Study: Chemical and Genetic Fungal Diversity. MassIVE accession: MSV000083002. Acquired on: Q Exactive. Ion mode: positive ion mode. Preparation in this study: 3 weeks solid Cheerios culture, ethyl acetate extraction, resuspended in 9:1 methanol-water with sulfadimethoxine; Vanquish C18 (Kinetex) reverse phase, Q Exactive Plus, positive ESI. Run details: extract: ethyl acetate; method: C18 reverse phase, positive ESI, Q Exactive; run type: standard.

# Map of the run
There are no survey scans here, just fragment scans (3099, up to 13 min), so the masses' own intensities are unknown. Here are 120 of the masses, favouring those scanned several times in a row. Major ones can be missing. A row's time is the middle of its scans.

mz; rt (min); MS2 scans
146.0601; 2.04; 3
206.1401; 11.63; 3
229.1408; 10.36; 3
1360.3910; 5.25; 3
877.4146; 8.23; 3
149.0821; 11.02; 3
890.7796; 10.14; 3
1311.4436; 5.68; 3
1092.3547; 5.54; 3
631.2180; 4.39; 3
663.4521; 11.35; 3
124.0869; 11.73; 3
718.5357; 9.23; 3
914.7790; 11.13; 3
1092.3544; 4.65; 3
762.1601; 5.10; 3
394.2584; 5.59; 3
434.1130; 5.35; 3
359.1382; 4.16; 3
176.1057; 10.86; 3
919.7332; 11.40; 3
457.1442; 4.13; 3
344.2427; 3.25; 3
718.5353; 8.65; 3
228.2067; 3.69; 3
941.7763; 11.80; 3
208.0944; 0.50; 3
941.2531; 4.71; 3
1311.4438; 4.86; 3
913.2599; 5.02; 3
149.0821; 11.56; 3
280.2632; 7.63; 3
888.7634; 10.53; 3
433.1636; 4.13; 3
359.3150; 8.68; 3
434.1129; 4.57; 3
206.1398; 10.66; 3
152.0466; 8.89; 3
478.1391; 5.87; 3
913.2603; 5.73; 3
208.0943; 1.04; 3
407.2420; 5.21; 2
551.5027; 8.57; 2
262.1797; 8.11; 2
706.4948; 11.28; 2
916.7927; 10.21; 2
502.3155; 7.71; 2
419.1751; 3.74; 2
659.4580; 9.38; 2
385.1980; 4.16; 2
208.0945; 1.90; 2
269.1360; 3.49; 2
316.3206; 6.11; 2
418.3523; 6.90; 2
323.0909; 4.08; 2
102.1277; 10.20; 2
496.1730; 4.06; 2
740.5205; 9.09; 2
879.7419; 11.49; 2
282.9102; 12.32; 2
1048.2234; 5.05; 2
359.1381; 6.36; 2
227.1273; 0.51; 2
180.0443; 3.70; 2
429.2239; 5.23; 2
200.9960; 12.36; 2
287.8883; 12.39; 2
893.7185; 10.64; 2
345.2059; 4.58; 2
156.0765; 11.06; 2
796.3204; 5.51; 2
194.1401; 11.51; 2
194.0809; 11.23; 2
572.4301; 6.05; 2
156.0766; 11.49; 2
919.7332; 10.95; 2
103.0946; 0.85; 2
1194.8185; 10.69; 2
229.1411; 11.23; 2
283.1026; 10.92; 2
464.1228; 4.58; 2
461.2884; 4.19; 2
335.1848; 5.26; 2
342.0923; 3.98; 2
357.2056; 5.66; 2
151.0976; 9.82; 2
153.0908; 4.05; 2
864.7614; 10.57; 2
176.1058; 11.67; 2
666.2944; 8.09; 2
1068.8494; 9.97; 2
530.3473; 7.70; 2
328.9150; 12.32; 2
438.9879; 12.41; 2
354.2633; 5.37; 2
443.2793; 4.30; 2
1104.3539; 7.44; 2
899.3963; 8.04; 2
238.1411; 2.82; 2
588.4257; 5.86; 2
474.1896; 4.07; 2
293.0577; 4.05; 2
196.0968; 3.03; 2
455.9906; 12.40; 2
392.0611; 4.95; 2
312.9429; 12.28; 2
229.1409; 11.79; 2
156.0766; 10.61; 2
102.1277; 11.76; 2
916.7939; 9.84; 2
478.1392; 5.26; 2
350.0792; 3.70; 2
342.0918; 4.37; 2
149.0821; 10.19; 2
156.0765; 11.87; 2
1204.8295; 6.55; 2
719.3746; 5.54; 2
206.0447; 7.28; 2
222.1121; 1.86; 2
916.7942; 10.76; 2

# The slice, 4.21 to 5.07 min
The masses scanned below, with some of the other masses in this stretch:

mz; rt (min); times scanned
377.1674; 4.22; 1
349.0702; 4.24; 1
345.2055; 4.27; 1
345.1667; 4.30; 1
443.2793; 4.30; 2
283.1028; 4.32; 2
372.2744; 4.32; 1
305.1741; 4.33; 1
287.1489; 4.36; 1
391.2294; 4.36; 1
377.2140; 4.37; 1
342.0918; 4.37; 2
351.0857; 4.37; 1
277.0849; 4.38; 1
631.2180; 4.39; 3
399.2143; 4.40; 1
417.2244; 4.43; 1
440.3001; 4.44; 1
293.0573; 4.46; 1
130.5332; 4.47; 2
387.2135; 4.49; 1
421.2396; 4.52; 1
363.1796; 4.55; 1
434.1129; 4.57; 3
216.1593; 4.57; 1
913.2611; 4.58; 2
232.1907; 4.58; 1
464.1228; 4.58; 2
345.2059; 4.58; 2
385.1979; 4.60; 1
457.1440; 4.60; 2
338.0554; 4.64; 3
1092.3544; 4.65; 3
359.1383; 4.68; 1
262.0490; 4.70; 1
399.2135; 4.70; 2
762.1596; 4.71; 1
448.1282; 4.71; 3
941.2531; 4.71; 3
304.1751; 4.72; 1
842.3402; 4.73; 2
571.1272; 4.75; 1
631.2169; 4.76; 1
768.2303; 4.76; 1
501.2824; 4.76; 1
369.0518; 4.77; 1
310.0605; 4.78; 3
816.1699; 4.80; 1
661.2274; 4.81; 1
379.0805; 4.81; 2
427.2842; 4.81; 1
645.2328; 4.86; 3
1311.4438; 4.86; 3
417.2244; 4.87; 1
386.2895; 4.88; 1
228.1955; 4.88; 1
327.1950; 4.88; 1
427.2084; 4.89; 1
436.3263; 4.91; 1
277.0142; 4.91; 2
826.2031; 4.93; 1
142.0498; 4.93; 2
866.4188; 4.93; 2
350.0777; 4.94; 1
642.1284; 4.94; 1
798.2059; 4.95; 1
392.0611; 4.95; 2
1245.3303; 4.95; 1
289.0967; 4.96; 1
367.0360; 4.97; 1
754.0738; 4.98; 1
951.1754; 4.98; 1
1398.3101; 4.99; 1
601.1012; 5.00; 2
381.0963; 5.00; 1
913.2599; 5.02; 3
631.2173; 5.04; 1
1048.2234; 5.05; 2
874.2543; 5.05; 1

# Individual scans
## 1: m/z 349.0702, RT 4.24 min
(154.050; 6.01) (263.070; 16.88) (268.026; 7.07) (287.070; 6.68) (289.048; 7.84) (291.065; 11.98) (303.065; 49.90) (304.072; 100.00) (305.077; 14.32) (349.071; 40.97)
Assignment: Likely formula C20H12O6 ([M+H]+, ion C20H13O6+).
Peak formulas, by exact mass:
- 263.070 C17H11O3+ loss of C3H2O3
- 287.070 C19H11O3+ loss of CH2O3
- 291.065 C18H11O4+ loss of C2H2O2
- 303.065 C19H11O4+ loss of CH2O2
- 304.072 C19H12O4+•
- 349.071 precursor

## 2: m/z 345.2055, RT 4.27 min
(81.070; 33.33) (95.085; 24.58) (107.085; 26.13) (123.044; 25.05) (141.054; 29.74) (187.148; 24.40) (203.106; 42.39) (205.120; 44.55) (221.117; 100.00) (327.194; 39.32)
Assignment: Composition C21H29O4+; not identified further.
Peak formulas, by exact mass:
- 81.070 C6H9+
- 95.085 C7H11+
- 107.085 C8H11+
- 123.044 C7H7O2+
- 141.054 C7H9O3+
- 187.148 C14H19+
- 203.106 C13H15O2+
- 221.117 C13H17O3+
- 327.194 C21H27O3+ loss of H2O

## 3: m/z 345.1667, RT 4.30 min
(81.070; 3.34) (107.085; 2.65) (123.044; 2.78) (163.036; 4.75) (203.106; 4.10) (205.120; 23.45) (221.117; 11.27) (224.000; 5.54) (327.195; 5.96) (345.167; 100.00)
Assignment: Ion formula probably C18H26NaO5+. This ion alone may not settle the call.
Peak formulas, by exact mass:
- 81.070 C6H9+
- 107.085 C8H11+
- 123.044 C7H7O2+
- 163.036 C7H8NaO3+
- 203.106 C13H15O2+
- 205.120 C11H18NaO2+
- 221.117 C13H17O3+
- 345.167 precursor

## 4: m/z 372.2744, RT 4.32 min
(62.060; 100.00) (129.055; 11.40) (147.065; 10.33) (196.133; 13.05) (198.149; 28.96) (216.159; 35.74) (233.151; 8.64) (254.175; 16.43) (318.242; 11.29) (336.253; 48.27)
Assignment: Likely formula C20H37NO5 ([M+H]+, ion C20H38NO5+).
Peak formulas, by exact mass:
- 62.060 C2H8NO+
- 129.055 C6H9O3+
- 147.065 C6H11O4+
- 196.133 C11H18NO2+
- 198.149 C11H20NO2+
- 216.159 C11H22NO3+
- 254.175 C14H24NO3+
- 318.242 C20H32NO2+ loss of 3 H2O
- 336.253 C20H34NO3+ loss of 2 H2O

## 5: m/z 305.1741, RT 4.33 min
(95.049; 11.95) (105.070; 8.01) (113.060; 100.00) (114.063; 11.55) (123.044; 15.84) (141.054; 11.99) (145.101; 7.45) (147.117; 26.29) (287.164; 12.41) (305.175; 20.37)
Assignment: Composition C18H25O4+; not identified further.
Peak formulas, by exact mass:
- 95.049 C6H7O+
- 105.070 C8H9+
- 113.060 C6H9O2+
- 123.044 C7H7O2+
- 141.054 C7H9O3+
- 145.101 C11H13+
- 147.117 C11H15+
- 287.164 C18H23O3+ loss of H2O
- 305.175 precursor

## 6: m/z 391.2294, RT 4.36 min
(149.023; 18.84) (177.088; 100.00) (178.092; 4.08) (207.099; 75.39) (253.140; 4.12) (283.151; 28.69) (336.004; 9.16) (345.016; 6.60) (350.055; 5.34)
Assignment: [M+H]+, C15H30N6O6, COCN(COC)c1nc(N(COC)COC)nc(N(COC)COC)n1, Hexa(methoxymethyl)melamine [level 2]. Compound class: Organonitrogen compounds.
Peak formulas, by exact mass:
- 177.088 C7H9N6+
- 207.099 C8H11N6O+

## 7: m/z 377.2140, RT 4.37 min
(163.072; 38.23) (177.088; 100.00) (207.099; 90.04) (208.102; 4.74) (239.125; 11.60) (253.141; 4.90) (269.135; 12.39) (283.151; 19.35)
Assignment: [M+H]+ of C14H28N6O6; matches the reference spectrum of COCN(CO)c1nc(N(COC)COC)nc(N(COC)COC)n1.
Peak formulas, by exact mass:
- 163.072 C6H7N6+
- 177.088 C7H9N6+
- 207.099 C8H11N6O+
- 283.151 C11H19N6O3+

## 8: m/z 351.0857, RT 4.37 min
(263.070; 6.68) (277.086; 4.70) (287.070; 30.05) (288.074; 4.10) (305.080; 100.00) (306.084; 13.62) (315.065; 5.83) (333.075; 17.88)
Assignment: Likely formula C20H14O6 ([M+H]+, ion C20H15O6+).
Peak formulas, by exact mass:
- 263.070 C17H11O3+ loss of C3H4O3
- 277.086 C18H13O3+ loss of C2H2O3
- 287.070 C19H11O3+ loss of CH2O2 + H2O
- 305.080 C19H13O4+ loss of CH2O2
- 315.065 C20H11O4+ loss of 2 H2O
- 333.075 C20H13O5+ loss of H2O
Ranked candidates for C20H14O6 [M+H]+:
- 15% Stemphyltoxin II, O=C1CCC2(O)c3c(ccc(O)c31)-c1ccc(O)c3c1C2C1OC1C3=O
- 11% Daldinone H, O=C1CC2(O)C(=C3c4c2ccc(O)c4C(=O)CC3O)c2cccc(O)c21
- 74% something else

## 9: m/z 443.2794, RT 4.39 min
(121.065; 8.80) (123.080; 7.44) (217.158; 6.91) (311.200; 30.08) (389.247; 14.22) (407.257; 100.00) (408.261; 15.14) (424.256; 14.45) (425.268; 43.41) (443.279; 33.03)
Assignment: Composition C27H39O5+; not identified further.
Peak formulas, by exact mass:
- 121.065 C8H9O+
- 123.080 C8H11O+
- 217.158 C15H21O+
- 311.200 C21H27O2+
- 389.247 C27H33O2+ loss of 3 H2O
- 407.257 C27H35O3+ loss of 2 H2O
- 425.268 C27H37O4+ loss of H2O
- 443.279 precursor

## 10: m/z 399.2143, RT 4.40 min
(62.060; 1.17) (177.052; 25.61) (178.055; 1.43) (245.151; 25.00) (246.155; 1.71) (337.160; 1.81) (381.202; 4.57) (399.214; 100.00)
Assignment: Likely formula C22H32O5 ([M+Na]+, ion C22H32NaO5+).
Peak formulas, by exact mass:
- 177.052 C8H10NaO3+
- 245.151 C14H22NaO2+
- 381.202 C22H30NaO4+ loss of H2O
- 399.214 precursor

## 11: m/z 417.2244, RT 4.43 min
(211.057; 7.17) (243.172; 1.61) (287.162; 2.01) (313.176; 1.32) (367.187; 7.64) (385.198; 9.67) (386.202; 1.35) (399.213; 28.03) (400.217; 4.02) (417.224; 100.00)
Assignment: Likely formula C22H34O6 ([M+Na]+, ion C22H34NaO6+).
Peak formulas, by exact mass:
- 211.057 C8H12NaO5+
- 243.172 C15H24NaO+
- 287.162 C16H24NaO3+
- 385.198 C21H30NaO5+ loss of CH4O
- 399.213 C22H32NaO5+ loss of H2O
- 417.224 precursor

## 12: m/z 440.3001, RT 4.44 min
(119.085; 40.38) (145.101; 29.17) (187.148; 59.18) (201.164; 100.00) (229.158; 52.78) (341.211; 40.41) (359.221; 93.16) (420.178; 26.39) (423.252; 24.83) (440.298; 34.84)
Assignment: Likely formula C24H38O6 ([M+NH4]+, ion C24H42NO6+).
Peak formulas, by exact mass:
- 119.085 C9H11+
- 145.101 C11H13+
- 187.148 C14H19+
- 201.164 C15H21+
- 229.158 C16H21O+
- 341.211 C22H29O3+
- 359.221 C22H31O4+
- 440.298 precursor

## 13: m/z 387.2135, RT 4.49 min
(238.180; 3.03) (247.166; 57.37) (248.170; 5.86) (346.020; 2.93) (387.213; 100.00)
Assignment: Likely formula C21H32O5 ([M+Na]+, ion C21H32NaO5+).
Peak formulas, by exact mass:
- 247.166 C14H24NaO2+
- 387.213 precursor
Ranked candidates for C21H32O5 [M+Na]+:
- 22% Talarolutin B, CC1CC(=O)C2=C(O1)OC1(C)CCC3C(C)(C)C(O)CC(O)C3(C)C1C2
- 11% Tricycloalternarene 6a, CC(CCC(O)C(C)(C)O)C1=CCC2(C)OC3=C(CC12)C(=O)CCC3O
- 11% Tricycloalternarene E, CC(CO)CCCC(C)C1=CCC2(C)OC3=C(CC12O)C(=O)C(O)CC3
- 8% Tricycloalternarene 6b, CC(CCC(O)C(C)(C)O)C1=CCC2(C)OC3=C(CC12)C(=O)C(O)CC3
- 48% something else

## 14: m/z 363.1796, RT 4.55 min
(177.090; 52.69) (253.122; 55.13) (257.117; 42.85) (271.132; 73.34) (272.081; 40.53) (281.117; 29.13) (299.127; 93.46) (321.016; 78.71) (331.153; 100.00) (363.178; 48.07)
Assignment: Likely formula C20H26O6 ([M+H]+, ion C20H27O6+).
Peak formulas, by exact mass:
- 177.090 C11H13O2+
- 253.122 C17H17O2+
- 257.117 C16H17O3+
- 271.132 C17H19O3+ loss of C3H8O3
- 281.117 C18H17O3+
- 299.127 C18H19O4+
- 331.153 C19H23O5+ loss of CH4O
- 363.178 precursor

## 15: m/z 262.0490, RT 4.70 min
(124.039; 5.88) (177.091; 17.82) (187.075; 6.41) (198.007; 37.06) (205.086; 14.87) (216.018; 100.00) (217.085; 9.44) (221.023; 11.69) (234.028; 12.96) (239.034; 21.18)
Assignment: Reads as calcium adduct ion (CaC7H15N4O2Cl+).

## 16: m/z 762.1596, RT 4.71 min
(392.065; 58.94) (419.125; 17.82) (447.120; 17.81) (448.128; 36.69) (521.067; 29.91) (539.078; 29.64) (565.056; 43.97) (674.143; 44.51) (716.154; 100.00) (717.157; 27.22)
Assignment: Mass differences fit CH2O2 to 716.154.

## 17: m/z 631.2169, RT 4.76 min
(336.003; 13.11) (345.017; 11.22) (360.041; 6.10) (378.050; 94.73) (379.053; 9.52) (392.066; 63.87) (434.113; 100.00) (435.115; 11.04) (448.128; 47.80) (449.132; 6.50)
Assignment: No confident match or formula.

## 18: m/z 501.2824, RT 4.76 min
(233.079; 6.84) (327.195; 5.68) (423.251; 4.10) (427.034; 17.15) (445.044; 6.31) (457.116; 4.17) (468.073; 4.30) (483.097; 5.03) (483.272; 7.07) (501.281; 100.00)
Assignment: Ion formula probably C29H41O7+. This scan alone may not settle the call.

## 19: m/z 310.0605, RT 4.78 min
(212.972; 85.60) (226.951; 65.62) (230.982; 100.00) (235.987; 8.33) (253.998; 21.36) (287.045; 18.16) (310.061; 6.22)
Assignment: Reads as inorganic or metal-containing ion.

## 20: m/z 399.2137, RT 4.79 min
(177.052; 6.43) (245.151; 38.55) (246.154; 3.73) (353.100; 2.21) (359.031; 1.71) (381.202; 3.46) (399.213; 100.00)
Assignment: Likely formula C22H32O5 ([M+Na]+, ion C22H32NaO5+). Class: Prenol lipids.
Peak formulas, by exact mass:
- 177.052 C8H10NaO3+
- 245.151 C14H22NaO2+
- 381.202 C22H30NaO4+ loss of H2O
- 399.213 precursor

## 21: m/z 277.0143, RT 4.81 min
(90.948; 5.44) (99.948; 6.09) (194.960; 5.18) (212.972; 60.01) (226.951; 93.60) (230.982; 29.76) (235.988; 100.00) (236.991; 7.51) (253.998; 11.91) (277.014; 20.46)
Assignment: Reads as inorganic or metal-containing ion.

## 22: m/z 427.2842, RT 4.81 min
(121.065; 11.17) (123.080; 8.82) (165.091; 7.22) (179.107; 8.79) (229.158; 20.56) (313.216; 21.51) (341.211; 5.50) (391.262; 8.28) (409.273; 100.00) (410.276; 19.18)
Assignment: Composition C27H39O4+; not identified further.
Peak formulas, by exact mass:
- 121.065 C8H9O+
- 123.080 C8H11O+
- 165.091 C10H13O2+
- 179.107 C11H15O2+
- 229.158 C16H21O+
- 313.216 C21H29O2+
- 341.211 C22H29O3+ loss of C5H10O
- 391.262 C27H35O2+ loss of 2 H2O
- 409.273 C27H37O3+ loss of H2O

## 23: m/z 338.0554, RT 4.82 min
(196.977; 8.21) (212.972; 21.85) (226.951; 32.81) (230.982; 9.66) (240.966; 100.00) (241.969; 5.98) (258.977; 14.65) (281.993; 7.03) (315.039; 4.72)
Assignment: Reads as inorganic or metal-containing ion.

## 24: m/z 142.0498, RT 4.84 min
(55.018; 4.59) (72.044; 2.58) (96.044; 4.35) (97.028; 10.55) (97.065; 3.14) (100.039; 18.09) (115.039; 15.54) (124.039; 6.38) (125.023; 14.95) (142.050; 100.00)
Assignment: Composition C6H8NO3+; not identified further.
Peak formulas, by exact mass:
- 55.018 C3H3O+ loss of C3H5NO2
- 72.044 C3H6NO+ loss of C3H2O2
- 96.044 C5H6NO+ loss of CH2O2
- 97.028 C5H5O2+ loss of CH3NO
- 100.039 C4H6NO2+ loss of C2H2O
- 115.039 C5H7O3+ loss of HCN
- 124.039 C6H6NO2+ loss of H2O
- 125.023 C6H5O3+ loss of NH3
- 142.050 precursor

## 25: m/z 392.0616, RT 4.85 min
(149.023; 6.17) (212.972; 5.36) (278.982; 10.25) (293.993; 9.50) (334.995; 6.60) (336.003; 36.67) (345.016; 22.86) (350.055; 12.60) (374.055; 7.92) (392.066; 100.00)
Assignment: No annotation.

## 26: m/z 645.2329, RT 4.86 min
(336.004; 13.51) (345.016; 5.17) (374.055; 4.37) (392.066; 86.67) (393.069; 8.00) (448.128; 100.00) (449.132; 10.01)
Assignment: Ion formula probably C33H39O13+. The selected precursor is its M+2 isotope peak.

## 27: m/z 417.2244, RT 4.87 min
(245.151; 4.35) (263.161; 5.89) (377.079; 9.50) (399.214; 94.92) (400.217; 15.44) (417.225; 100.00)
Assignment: Likely formula C22H34O6 ([M+Na]+, ion C22H34NaO6+). Class: Prenol lipids.
Peak formulas, by exact mass:
- 245.151 C14H22NaO2+
- 263.161 C14H24NaO3+
- 399.214 C22H32NaO5+ loss of H2O
- 417.225 precursor

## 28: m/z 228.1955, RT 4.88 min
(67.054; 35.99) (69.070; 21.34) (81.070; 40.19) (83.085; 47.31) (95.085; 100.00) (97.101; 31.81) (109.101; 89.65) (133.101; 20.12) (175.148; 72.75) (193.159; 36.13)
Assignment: Composition C13H26NO2+; not identified further. Class: Fatty Acyls.
Peak formulas, by exact mass:
- 67.054 C5H7+
- 69.070 C5H9+
- 81.070 C6H9+
- 83.085 C6H11+
- 95.085 C7H11+
- 97.101 C7H13+
- 109.101 C8H13+
- 133.101 C10H13+
- 175.148 C13H19+ loss of 2 H2O + NH3
- 193.159 C13H21O+ loss of H2O + NH3

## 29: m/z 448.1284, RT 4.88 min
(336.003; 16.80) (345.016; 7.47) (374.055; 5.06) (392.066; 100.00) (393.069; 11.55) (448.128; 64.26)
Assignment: Reads as metal adduct ion.

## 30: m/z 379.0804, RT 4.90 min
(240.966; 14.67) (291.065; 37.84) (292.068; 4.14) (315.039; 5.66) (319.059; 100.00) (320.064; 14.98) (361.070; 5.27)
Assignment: Likely formula C21H14O7 ([M+H]+, ion C21H15O7+).
Peak formulas, by exact mass:
- 291.065 C18H11O4+ loss of C3H4O3
- 319.059 C19H11O5+ loss of C2H4O2
- 361.070 C21H13O6+ loss of H2O

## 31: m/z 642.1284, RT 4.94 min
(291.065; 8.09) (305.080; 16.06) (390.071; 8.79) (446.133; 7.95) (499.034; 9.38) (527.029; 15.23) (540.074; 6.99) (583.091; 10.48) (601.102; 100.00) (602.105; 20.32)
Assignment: Unassigned.

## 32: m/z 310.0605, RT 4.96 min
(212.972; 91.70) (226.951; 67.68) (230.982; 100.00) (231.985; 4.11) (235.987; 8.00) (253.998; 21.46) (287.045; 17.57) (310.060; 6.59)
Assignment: Reads as inorganic or metal-containing ion.

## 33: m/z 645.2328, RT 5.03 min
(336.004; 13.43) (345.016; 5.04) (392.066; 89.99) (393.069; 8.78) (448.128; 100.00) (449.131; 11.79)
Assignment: Ion formula probably C33H39O13+. The selected precursor is its M+2 isotope peak.

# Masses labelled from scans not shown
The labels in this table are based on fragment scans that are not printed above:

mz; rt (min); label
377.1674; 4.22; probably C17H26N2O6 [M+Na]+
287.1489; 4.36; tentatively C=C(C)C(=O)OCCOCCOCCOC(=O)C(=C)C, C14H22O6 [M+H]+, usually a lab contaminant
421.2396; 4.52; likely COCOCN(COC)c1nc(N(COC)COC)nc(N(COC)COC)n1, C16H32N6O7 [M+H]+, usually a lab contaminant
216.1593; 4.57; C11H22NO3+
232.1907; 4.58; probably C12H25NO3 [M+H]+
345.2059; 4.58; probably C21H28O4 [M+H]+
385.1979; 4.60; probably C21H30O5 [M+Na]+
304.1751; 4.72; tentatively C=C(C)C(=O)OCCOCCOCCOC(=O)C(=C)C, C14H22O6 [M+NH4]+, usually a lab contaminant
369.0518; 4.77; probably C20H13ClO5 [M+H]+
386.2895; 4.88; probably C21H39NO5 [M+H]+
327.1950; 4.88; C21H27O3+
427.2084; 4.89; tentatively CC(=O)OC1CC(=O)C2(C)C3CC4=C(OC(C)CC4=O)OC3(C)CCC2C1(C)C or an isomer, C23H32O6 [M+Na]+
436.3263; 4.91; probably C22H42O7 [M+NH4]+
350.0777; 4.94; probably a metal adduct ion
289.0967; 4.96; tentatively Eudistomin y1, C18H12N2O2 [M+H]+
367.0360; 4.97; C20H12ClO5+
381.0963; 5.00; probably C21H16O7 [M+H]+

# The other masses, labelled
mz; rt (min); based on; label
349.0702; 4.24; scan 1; probably C20H12O6 [M+H]+
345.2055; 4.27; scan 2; C21H29O4+
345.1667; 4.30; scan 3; tentatively C18H26NaO5+
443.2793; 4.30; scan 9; C27H39O5+
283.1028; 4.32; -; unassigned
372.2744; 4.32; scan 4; probably C20H37NO5 [M+H]+
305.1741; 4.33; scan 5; C18H25O4+
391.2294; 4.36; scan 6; putatively Hexa(methoxymethyl)melamine, C15H30N6O6 [M+H]+, usually a lab contaminant
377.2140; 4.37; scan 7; putatively COCN(CO)c1nc(N(COC)COC)nc(N(COC)COC)n1, C14H28N6O6 [M+H]+, usually a lab contaminant
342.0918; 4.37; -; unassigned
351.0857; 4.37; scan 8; probably C20H14O6 [M+H]+
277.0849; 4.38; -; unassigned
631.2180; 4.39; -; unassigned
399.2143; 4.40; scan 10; probably C22H32O5 [M+Na]+
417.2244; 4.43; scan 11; probably C22H34O6 [M+Na]+
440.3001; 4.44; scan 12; probably C24H38O6 [M+NH4]+
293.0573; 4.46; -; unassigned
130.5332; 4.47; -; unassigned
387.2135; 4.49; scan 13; probably C21H32O5 [M+Na]+
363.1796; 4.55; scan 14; probably C20H26O6 [M+H]+
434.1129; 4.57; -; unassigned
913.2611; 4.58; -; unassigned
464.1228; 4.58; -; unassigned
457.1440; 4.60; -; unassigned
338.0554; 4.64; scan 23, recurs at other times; probably an inorganic or metal-containing ion (perhaps background, or a peak's tail)
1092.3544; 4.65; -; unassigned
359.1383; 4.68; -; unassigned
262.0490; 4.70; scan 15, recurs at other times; probably a calcium adduct ion (perhaps background, or a peak's tail)
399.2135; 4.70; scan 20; probably C22H32O5 [M+Na]+
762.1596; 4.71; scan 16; unassigned
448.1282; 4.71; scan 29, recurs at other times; probably a metal adduct ion (perhaps background, or a peak's tail)
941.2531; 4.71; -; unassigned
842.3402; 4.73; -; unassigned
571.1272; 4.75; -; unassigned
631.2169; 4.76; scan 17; unassigned
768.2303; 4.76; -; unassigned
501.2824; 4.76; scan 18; tentatively C29H41O7+
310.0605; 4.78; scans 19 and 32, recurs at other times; probably an inorganic or metal-containing ion (perhaps background, or a peak's tail)
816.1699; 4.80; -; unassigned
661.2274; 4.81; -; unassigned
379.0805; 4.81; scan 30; probably C21H14O7 [M+H]+
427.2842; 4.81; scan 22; C27H39O4+
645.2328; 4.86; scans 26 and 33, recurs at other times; perhaps an isotope peak of C33H39O13+ (perhaps background, or a peak's tail)
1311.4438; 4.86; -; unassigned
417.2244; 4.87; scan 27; probably C22H34O6 [M+Na]+
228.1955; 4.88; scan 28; C13H26NO2+
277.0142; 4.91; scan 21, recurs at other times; probably an inorganic or metal-containing ion (perhaps background, or a peak's tail)
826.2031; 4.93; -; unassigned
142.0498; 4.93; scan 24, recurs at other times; C6H8NO3+ (perhaps background, or a peak's tail)
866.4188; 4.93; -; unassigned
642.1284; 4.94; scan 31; unassigned
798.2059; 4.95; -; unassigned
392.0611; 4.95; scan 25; unassigned
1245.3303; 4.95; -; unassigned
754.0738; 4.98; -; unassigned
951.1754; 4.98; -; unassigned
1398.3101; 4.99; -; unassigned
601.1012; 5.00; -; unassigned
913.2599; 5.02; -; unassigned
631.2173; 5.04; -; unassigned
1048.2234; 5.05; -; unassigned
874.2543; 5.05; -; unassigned